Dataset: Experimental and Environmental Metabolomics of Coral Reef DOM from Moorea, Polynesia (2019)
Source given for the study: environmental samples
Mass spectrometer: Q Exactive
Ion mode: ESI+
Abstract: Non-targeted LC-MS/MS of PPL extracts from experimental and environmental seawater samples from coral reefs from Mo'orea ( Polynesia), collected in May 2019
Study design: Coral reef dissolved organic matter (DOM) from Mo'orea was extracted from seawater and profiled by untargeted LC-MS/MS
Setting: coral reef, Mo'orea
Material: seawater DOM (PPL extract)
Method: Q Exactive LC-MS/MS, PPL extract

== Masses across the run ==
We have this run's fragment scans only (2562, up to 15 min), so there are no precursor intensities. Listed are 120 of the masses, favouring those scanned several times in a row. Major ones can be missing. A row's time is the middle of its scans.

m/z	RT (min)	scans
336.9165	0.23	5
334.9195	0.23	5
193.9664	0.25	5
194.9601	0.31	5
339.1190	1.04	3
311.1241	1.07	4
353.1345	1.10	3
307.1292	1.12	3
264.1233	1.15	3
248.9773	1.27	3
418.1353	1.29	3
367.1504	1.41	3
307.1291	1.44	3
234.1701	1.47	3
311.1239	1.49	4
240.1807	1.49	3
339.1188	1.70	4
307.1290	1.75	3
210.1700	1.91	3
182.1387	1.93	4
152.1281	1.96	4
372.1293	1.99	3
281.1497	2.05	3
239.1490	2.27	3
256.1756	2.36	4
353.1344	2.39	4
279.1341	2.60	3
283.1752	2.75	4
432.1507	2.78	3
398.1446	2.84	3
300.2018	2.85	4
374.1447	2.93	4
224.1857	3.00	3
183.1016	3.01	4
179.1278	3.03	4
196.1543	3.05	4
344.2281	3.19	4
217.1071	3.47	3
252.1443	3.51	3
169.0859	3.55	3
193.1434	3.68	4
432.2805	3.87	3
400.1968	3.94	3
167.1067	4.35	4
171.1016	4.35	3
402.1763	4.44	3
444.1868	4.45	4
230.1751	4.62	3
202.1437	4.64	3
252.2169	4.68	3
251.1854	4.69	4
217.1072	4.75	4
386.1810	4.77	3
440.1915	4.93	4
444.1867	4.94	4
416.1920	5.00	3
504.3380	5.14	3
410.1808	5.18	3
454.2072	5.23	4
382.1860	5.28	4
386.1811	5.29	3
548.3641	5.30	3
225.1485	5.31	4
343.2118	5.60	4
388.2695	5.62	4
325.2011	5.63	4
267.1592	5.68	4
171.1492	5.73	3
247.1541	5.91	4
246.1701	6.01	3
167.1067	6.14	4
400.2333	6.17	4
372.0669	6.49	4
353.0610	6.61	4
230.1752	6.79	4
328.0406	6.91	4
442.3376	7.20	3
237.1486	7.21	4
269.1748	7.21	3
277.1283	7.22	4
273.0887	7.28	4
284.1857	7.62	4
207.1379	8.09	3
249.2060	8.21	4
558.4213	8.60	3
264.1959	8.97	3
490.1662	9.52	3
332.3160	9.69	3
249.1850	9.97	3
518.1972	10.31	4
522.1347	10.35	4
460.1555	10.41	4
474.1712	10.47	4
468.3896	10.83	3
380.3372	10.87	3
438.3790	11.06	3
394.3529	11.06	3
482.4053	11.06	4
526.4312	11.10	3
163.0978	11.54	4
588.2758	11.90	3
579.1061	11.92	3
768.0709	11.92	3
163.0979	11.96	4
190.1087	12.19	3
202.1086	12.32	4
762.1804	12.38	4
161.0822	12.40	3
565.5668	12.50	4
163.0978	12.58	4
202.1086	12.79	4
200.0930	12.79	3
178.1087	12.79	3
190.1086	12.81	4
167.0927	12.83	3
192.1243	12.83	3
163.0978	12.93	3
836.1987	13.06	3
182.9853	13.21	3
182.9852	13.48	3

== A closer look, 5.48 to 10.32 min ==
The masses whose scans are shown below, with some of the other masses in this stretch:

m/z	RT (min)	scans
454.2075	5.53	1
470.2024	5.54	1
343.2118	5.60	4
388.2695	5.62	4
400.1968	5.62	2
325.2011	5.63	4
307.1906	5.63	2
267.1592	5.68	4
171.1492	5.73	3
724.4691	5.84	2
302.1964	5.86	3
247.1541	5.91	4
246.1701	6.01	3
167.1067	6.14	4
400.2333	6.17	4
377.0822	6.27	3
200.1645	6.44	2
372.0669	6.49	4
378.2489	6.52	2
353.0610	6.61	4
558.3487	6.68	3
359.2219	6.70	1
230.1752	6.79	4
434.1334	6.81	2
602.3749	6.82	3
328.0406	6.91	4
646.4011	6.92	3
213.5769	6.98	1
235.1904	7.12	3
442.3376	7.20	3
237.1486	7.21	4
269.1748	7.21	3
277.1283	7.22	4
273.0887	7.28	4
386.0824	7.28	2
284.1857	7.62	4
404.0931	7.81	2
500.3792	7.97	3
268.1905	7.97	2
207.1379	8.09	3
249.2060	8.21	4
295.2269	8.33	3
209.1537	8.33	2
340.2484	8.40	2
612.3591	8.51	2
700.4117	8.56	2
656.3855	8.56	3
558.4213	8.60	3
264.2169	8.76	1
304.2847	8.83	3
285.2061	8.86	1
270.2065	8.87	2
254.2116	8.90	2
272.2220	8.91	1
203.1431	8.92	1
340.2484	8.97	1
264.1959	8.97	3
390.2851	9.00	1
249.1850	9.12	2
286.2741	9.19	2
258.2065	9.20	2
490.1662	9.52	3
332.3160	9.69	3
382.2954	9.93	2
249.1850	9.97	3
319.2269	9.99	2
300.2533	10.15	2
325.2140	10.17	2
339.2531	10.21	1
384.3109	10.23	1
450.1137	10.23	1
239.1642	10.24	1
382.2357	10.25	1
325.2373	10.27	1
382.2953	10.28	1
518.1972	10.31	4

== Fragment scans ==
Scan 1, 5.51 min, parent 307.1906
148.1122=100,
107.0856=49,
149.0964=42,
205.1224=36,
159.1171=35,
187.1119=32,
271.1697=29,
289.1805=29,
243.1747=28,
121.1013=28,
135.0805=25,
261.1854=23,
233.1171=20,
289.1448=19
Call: Composition C18H27O4+; not identified further.
Annotated peaks: 107.0856: C8H11+; 121.1013: C9H13+; 135.0805: C9H11O+; 149.0964: C10H13O+; 159.1171: C12H15+; 187.1119: C13H15O+; 205.1224: C13H17O2+; 233.1171: C14H17O3+; 243.1747: C17H23O+; 261.1854: C17H25O2+; 271.1697: C18H23O2+; 289.1805: C18H25O3+

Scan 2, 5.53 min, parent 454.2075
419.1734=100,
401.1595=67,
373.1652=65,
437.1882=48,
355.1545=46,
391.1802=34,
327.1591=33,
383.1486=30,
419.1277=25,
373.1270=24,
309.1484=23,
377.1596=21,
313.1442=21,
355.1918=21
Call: C22H32NO9+; most likely C22H28O9 as [M+NH4]+. No structure assigned. Likely class: Prenol lipids.
Annotated peaks: 309.1484: C20H21O3+; 313.1442: C19H21O4+; 327.1591: C20H23O4+; 355.1545: C21H23O5+; 373.1652: C21H25O6+; 377.1596: C20H25O7+; 383.1486: C22H23O6+; 401.1595: C22H25O7+

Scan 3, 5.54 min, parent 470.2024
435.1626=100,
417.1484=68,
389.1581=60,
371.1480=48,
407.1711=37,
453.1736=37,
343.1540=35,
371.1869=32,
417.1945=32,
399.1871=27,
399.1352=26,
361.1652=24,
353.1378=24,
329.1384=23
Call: C22H32NO10+; most likely C22H28O10 as [M+NH4]+. No structure assigned.
Annotated peaks: 329.1384: C19H21O5+; 343.1540: C20H23O5+; 353.1378: C21H21O5+; 361.1652: C20H25O6+; 371.1480: C21H23O6+; 407.1711: C21H27O8+

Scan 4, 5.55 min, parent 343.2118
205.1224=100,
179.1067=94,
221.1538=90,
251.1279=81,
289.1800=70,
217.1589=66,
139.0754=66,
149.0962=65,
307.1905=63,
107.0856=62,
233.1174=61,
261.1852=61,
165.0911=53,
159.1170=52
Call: C18H31O6+; most likely C18H30O6 as [M+H]+. No structure assigned.
Annotated peaks: 107.0856: C8H11+; 139.0754: C8H11O2+; 149.0962: C10H13O+; 159.1170: C12H15+; 165.0911: C10H13O2+; 179.1067: C11H15O2+; 217.1589: C15H21O+; 221.1538: C14H21O2+; 261.1852: C17H25O2+; 289.1800: C18H25O3+; 307.1905: C18H27O4+

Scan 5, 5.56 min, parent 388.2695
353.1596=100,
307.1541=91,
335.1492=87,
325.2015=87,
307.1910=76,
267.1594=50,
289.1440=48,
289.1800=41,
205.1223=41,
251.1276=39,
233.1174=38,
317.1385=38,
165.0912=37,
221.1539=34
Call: Ion formula probably C20H38NO6+. This scan alone may not settle the call. Much of the strong signal is not assigned to this ion.

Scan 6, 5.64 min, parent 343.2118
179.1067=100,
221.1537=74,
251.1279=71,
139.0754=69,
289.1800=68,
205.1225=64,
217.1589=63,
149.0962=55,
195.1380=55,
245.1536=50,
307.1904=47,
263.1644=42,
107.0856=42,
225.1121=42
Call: Ranked ion formulas (unconfirmed): C18H31O6+ 0.87. If C18H31O6+: peaks explained: 307.1904 C18H27O4+, 289.1800 C18H25O3+, 263.1644 C16H23O3+, 245.1536 C16H21O2+, 225.1121 C12H17O4+, 221.1537 C14H21O2+, 217.1589 C15H21O+, 195.1380 C12H19O2+, 179.1067 C11H15O2+, 149.0962 C10H13O+, 139.0754 C8H11O2+, 107.0856 C8H11+. Precursor loses 2 H2O to 307.1904, 3 H2O to 289.1800.

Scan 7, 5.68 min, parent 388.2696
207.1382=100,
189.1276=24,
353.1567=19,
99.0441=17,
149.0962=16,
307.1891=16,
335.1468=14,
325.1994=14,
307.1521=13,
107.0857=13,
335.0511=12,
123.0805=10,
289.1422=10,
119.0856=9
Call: Ion formula probably C20H38NO6+.
Annotated peaks: 99.0441: C5H7O2+; 107.0857: C8H11+; 119.0856: C9H11+; 123.0805: C8H11O+; 149.0962: C10H13O+; 189.1276: C13H17O+; 207.1382: C13H19O2+

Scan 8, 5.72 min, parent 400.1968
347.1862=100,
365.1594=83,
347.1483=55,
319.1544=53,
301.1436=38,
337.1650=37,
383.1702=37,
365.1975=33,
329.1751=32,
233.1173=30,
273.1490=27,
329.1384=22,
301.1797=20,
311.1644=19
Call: C19H30NO8+; most likely C19H26O8 as [M+NH4]+. No structure assigned.
Annotated peaks: 233.1173: C14H17O3+; 273.1490: C17H21O3+; 301.1436: C18H21O4+; 319.1544: C18H23O5+; 329.1384: C19H21O5+; 337.1650: C18H25O6+; 347.1483: C19H23O6+; 365.1594: C19H25O7+; 383.1702: C19H27O8+

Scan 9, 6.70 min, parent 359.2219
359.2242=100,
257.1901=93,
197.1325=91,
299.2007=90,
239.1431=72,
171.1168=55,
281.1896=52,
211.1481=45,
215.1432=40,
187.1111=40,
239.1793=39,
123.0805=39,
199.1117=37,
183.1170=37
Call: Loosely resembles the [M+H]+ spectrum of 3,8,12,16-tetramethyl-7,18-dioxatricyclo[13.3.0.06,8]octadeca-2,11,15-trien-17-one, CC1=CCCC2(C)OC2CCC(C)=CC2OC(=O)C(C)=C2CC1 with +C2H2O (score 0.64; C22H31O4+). Ranked ion formulas (unconfirmed): C22H31O4+ 0.90. If C22H31O4+: fragments: 299.2007 C20H27O2+, 281.1896 C20H25O+, 257.1901 C18H25O+, 239.1793 C18H23+, 239.1431 C17H19O+, 215.1432 C15H19O+, 211.1481 C16H19+, 199.1117 C14H15O+, 197.1325 C15H17+, 187.1111 C13H15O+, 183.1170 C14H15+, 171.1168 C13H15+, 123.0805 C8H11O+. Precursor loses C2H4O2 to 299.2007.

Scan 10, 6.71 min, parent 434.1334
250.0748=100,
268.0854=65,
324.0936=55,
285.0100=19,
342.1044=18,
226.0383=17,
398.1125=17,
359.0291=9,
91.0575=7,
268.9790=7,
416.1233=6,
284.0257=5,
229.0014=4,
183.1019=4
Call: Precursor loses 2 H2O to 398.1125.

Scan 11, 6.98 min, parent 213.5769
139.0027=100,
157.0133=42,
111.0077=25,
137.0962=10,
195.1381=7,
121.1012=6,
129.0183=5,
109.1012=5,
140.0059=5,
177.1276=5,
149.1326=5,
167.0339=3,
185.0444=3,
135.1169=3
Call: No annotation.

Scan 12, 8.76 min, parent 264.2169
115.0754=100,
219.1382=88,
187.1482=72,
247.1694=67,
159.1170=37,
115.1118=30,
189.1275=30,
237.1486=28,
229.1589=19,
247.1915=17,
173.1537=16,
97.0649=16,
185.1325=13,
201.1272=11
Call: C13H30NO4+; most likely C13H26O4 as [M+NH4]+. No structure assigned. Much of the strong signal is not assigned to this ion.

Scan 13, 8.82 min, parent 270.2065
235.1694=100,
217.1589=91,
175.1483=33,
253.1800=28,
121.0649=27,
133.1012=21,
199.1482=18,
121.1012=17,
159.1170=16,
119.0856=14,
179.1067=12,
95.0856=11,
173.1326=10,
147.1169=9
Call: C15H28NO3+; most likely C15H24O3 as [M+NH4]+. No structure assigned.
Annotated peaks: 95.0856: C7H11+; 119.0856: C9H11+; 121.0649: C8H9O+; 121.1012: C9H13+; 133.1012: C10H13+; 147.1169: C11H15+; 159.1170: C12H15+; 173.1326: C13H17+; 175.1483: C13H19+; 199.1482: C15H19+; 217.1589: C15H21O+; 235.1694: C15H23O2+; 253.1800: C15H25O3+

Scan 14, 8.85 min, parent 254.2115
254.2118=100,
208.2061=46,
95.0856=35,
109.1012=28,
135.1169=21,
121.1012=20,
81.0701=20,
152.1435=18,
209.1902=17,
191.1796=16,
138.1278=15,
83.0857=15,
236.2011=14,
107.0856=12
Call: Composition C15H28NO2+; not identified further.
Annotated peaks: 81.0701: C6H9+; 83.0857: C6H11+; 95.0856: C7H11+; 107.0856: C8H11+; 109.1012: C8H13+; 121.1012: C9H13+; 135.1169: C10H15+; 138.1278: C9H16N+; 152.1435: C10H18N+; 191.1796: C14H23+; 208.2061: C14H26N+; 209.1902: C14H25O+; 236.2011: C15H26NO+; 254.2118: C15H28NO2+ precursor

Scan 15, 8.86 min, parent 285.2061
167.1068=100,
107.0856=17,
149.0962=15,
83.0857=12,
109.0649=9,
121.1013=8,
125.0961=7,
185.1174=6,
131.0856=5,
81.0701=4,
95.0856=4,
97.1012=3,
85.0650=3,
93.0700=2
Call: Composition C16H29O4+; not identified further.
Annotated peaks: 81.0701: C6H9+; 83.0857: C6H11+; 95.0856: C7H11+; 107.0856: C8H11+; 109.0649: C7H9O+; 121.1013: C9H13+; 125.0961: C8H13O+; 131.0856: C10H11+; 149.0962: C10H13O+; 167.1068: C10H15O2+; 185.1174: C10H17O3+

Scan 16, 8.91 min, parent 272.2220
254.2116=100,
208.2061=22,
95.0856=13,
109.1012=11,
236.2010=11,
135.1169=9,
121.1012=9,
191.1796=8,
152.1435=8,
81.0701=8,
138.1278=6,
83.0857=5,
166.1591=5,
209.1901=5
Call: C15H30NO3+; most likely C15H29NO3 as [M+H]+. No structure assigned.
Ranked candidates for C15H29NO3 [M+H]+: 15-amino-15-oxopentadecanoic acid, NC(=O)CCCCCCCCCCCCCC(=O)O (in silico) 0.16; not listed 0.84
Annotated peaks: 81.0701: C6H9+; 83.0857: C6H11+; 95.0856: C7H11+; 109.1012: C8H13+; 121.1012: C9H13+; 135.1169: C10H15+; 138.1278: C9H16N+; 152.1435: C10H18N+; 166.1591: C11H20N+; 191.1796: C14H23+; 208.2061: C14H26N+; 209.1901: C14H25O+; 236.2010: C15H26NO+; 254.2116: C15H28NO2+

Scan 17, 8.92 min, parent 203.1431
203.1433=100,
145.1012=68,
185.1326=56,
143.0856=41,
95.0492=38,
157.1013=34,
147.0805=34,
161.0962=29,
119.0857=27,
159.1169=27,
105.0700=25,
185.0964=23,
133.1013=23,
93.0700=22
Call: Composition C14H19O+; not identified further.
Annotated peaks: 93.0700: C7H9+; 95.0492: C6H7O+; 105.0700: C8H9+; 119.0857: C9H11+; 133.1013: C10H13+; 143.0856: C11H11+; 145.1012: C11H13+; 147.0805: C10H11O+; 157.1013: C12H13+; 159.1169: C12H15+; 161.0962: C11H13O+; 185.1326: C14H17+; 203.1433: C14H19O+ precursor

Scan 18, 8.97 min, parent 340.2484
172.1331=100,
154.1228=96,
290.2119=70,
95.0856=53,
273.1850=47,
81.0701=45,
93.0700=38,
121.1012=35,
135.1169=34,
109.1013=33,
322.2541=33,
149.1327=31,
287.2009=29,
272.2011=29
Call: Composition C19H34NO4+; not identified further.
Annotated peaks: 81.0701: C6H9+; 93.0700: C7H9+; 95.0856: C7H11+; 109.1013: C8H13+; 121.1012: C9H13+; 135.1169: C10H15+; 149.1327: C11H17+; 154.1228: C9H16NO+; 172.1331: C9H18NO2+; 272.2011: C18H26NO+; 273.1850: C18H25O2+; 287.2009: C19H27O2+; 290.2119: C18H28NO2+

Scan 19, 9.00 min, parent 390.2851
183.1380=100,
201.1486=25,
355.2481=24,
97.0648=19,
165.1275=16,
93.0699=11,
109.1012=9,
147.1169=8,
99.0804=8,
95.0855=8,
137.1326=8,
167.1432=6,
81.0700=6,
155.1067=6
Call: C20H40NO6+; most likely C20H36O6 as [M+NH4]+. No structure assigned.
Annotated peaks: 81.0700: C6H9+; 93.0699: C7H9+; 95.0855: C7H11+; 97.0648: C6H9O+; 99.0804: C6H11O+; 109.1012: C8H13+; 137.1326: C10H17+; 147.1169: C11H15+; 155.1067: C9H15O2+; 165.1275: C11H17O+; 167.1432: C11H19O+; 183.1380: C11H19O2+; 201.1486: C11H21O3+; 355.2481: C20H35O5+

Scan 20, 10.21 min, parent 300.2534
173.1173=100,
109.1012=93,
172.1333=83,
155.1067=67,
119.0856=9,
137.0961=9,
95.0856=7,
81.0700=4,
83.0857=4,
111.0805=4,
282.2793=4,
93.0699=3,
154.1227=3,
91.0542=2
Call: Composition C17H34NO3+; not identified further.
Annotated peaks: 81.0700: C6H9+; 83.0857: C6H11+; 95.0856: C7H11+; 109.1012: C8H13+; 111.0805: C7H11O+; 119.0856: C9H11+; 137.0961: C9H13O+; 155.1067: C9H15O2+; 172.1333: C9H18NO2+; 173.1173: C9H17O3+

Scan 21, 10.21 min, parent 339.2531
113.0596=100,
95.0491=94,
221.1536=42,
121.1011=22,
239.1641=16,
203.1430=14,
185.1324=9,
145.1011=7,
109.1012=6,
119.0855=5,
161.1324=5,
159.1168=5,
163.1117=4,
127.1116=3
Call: C20H35O4+; most likely C20H34O4 as [M+H]+. No structure assigned.
Annotated peaks: 95.0491: C6H7O+; 109.1012: C8H13+; 113.0596: C6H9O2+; 119.0855: C9H11+; 121.1011: C9H13+; 145.1011: C11H13+; 159.1168: C12H15+; 161.1324: C12H17+; 163.1117: C11H15O+; 185.1324: C14H17+; 221.1536: C14H21O2+; 239.1641: C14H23O3+

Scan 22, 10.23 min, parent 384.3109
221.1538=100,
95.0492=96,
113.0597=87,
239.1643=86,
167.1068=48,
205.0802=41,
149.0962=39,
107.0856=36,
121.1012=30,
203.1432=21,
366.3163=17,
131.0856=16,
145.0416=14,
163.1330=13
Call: Composition C22H42NO4+; not identified further. This ion alone may not settle the call.
Annotated peaks: 95.0492: C6H7O+; 107.0856: C8H11+; 113.0597: C6H9O2+; 121.1012: C9H13+; 131.0856: C10H11+; 149.0962: C10H13O+; 163.1330: C8H19O3+; 167.1068: C10H15O2+; 203.1432: C14H19O+; 239.1643: C14H23O3+

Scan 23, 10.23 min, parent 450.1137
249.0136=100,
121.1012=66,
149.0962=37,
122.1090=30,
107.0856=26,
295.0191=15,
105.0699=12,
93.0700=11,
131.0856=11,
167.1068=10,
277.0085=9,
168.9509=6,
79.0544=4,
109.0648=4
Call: Ranked ion formulas (unconfirmed): C28H17FNO4+ 0.15; C22H25ClNO5S+ 0.14. Small ions: 167.1068 C10H15O2+, 149.0962 C10H13O+, 131.0856 C10H11+, 121.1012 C9H13+, 107.0856 C8H11+, 105.0699 C8H9+, 93.0700 C7H9+.

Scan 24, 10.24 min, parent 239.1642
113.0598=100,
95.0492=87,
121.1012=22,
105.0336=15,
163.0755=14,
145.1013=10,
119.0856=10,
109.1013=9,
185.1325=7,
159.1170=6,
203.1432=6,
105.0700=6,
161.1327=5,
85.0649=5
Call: Composition C14H23O3+; not identified further.
Annotated peaks: 85.0649: C5H9O+; 95.0492: C6H7O+; 105.0336: C7H5O+; 105.0700: C8H9+; 109.1013: C8H13+; 113.0598: C6H9O2+; 119.0856: C9H11+; 121.1012: C9H13+; 145.1013: C11H13+; 159.1170: C12H15+; 161.1327: C12H17+; 185.1325: C14H17+; 203.1432: C14H19O+

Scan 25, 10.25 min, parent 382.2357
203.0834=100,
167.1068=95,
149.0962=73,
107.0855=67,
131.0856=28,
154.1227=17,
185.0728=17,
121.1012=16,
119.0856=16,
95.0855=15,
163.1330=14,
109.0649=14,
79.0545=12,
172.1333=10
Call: Ranked ion formulas (unconfirmed): C17H37NO6P+ 0.10. Small ions: 172.1333 C9H18NO2+, 167.1068 C10H15O2+, 163.1330 C8H19O3+, 154.1227 C9H16NO+, 149.0962 C10H13O+, 131.0856 C10H11+, 121.1012 C9H13+, 119.0856 C9H11+, 109.0649 C7H9O+, 107.0855 C8H11+, 95.0855 C7H11+, 79.0545 C6H7+.

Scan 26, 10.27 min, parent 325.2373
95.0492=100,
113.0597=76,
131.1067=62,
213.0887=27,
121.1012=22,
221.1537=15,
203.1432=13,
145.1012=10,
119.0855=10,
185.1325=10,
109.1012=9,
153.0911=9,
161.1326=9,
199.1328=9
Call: C19H33O4+; most likely C19H32O4 as [M+H]+. No structure assigned.
Annotated peaks: 95.0492: C6H7O+; 109.1012: C8H13+; 113.0597: C6H9O2+; 119.0855: C9H11+; 121.1012: C9H13+; 131.1067: C7H15O2+; 145.1012: C11H13+; 153.0911: C9H13O2+; 161.1326: C12H17+; 199.1328: C11H19O3+; 221.1537: C14H21O2+

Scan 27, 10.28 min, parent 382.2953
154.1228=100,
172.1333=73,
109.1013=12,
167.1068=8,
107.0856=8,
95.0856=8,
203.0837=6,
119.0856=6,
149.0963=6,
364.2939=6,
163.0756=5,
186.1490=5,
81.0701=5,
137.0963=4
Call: Composition C22H40NO4+; not identified further.
Annotated peaks: 81.0701: C6H9+; 95.0856: C7H11+; 107.0856: C8H11+; 109.1013: C8H13+; 119.0856: C9H11+; 137.0963: C9H13O+; 149.0963: C10H13O+; 154.1228: C9H16NO+; 163.0756: C10H11O2+; 167.1068: C10H15O2+; 172.1333: C9H18NO2+; 186.1490: C10H20NO2+

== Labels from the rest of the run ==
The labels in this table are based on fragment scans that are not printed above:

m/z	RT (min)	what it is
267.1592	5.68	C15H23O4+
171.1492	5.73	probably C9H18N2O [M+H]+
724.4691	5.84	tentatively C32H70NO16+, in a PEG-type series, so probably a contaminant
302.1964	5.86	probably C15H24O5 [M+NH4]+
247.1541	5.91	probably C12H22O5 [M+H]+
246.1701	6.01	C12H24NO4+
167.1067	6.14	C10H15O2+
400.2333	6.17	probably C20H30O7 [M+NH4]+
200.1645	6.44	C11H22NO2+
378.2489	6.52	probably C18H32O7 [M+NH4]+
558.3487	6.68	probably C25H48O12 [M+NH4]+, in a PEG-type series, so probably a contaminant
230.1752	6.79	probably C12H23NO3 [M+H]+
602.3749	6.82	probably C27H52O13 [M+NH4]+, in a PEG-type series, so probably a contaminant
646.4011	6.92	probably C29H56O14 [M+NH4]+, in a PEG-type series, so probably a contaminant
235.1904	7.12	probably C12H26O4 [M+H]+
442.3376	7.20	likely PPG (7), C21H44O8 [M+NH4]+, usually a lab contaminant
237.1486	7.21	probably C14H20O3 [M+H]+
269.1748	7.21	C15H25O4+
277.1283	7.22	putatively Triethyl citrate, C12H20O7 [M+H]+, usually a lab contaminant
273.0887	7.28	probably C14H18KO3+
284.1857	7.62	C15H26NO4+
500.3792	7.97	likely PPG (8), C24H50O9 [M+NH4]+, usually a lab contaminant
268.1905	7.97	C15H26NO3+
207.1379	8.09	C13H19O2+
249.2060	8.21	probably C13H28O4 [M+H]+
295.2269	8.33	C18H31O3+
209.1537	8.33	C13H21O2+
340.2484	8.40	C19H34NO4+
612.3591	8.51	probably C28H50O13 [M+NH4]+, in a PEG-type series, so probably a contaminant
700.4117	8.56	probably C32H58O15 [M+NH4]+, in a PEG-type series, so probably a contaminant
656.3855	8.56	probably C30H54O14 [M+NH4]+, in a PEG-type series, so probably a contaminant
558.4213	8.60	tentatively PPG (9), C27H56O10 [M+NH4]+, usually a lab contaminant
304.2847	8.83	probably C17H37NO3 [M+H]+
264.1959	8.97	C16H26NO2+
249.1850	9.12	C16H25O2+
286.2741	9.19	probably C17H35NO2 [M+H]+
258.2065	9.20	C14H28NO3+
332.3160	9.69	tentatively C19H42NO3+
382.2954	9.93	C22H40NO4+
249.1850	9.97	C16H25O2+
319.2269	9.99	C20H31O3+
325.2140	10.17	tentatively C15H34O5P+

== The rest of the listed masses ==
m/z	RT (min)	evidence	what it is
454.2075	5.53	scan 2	probably C22H28O9 [M+NH4]+
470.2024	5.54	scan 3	probably C22H28O10 [M+NH4]+
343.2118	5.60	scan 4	probably C18H30O6 [M+H]+
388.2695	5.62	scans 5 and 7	tentatively C20H38NO6+ (the spectrum may be mixed)
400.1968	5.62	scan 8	probably C19H26O8 [M+NH4]+
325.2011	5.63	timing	probably [M+H-H2O]+ of the molecule that gives 343.2118 (C18H30O6)
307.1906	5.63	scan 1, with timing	probably [M+H-2H2O]+ of the molecule that gives 343.2118 (C18H30O6)
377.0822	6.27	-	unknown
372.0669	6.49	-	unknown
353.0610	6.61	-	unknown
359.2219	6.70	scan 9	unknown
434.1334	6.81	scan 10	unknown
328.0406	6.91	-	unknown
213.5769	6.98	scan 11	unknown
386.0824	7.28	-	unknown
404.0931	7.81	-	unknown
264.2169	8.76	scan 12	probably C13H26O4 [M+NH4]+ (the spectrum may be mixed)
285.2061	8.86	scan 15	C16H29O4+
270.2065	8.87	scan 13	probably C15H24O3 [M+NH4]+
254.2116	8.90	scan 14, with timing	probably [M+H-H2O]+ of the molecule that gives 272.2220 (C15H29NO3)
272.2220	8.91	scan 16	probably C15H29NO3 [M+H]+
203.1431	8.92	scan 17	C14H19O+
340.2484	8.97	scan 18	C19H34NO4+
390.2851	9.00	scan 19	probably C20H36O6 [M+NH4]+
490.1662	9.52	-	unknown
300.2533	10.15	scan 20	C17H34NO3+
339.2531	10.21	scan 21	probably C20H34O4 [M+H]+
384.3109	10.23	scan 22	probably C22H42NO4+
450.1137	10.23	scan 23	unknown
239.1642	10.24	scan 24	C14H23O3+
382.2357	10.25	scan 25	unknown
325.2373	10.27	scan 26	probably C19H32O4 [M+H]+
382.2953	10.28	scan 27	C22H40NO4+
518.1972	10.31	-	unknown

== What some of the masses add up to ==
- At 5.60 min, 3 masses probably come from one molecule, C18H30O6: 343.2118 [M+H]+, 325.2011 [M+H-H2O]+ and 307.1906 [M+H-2H2O]+.
- At 8.91 min, 2 masses probably come from one molecule, C15H29NO3: 272.2220 [M+H]+ and 254.2116 [M+H-H2O]+.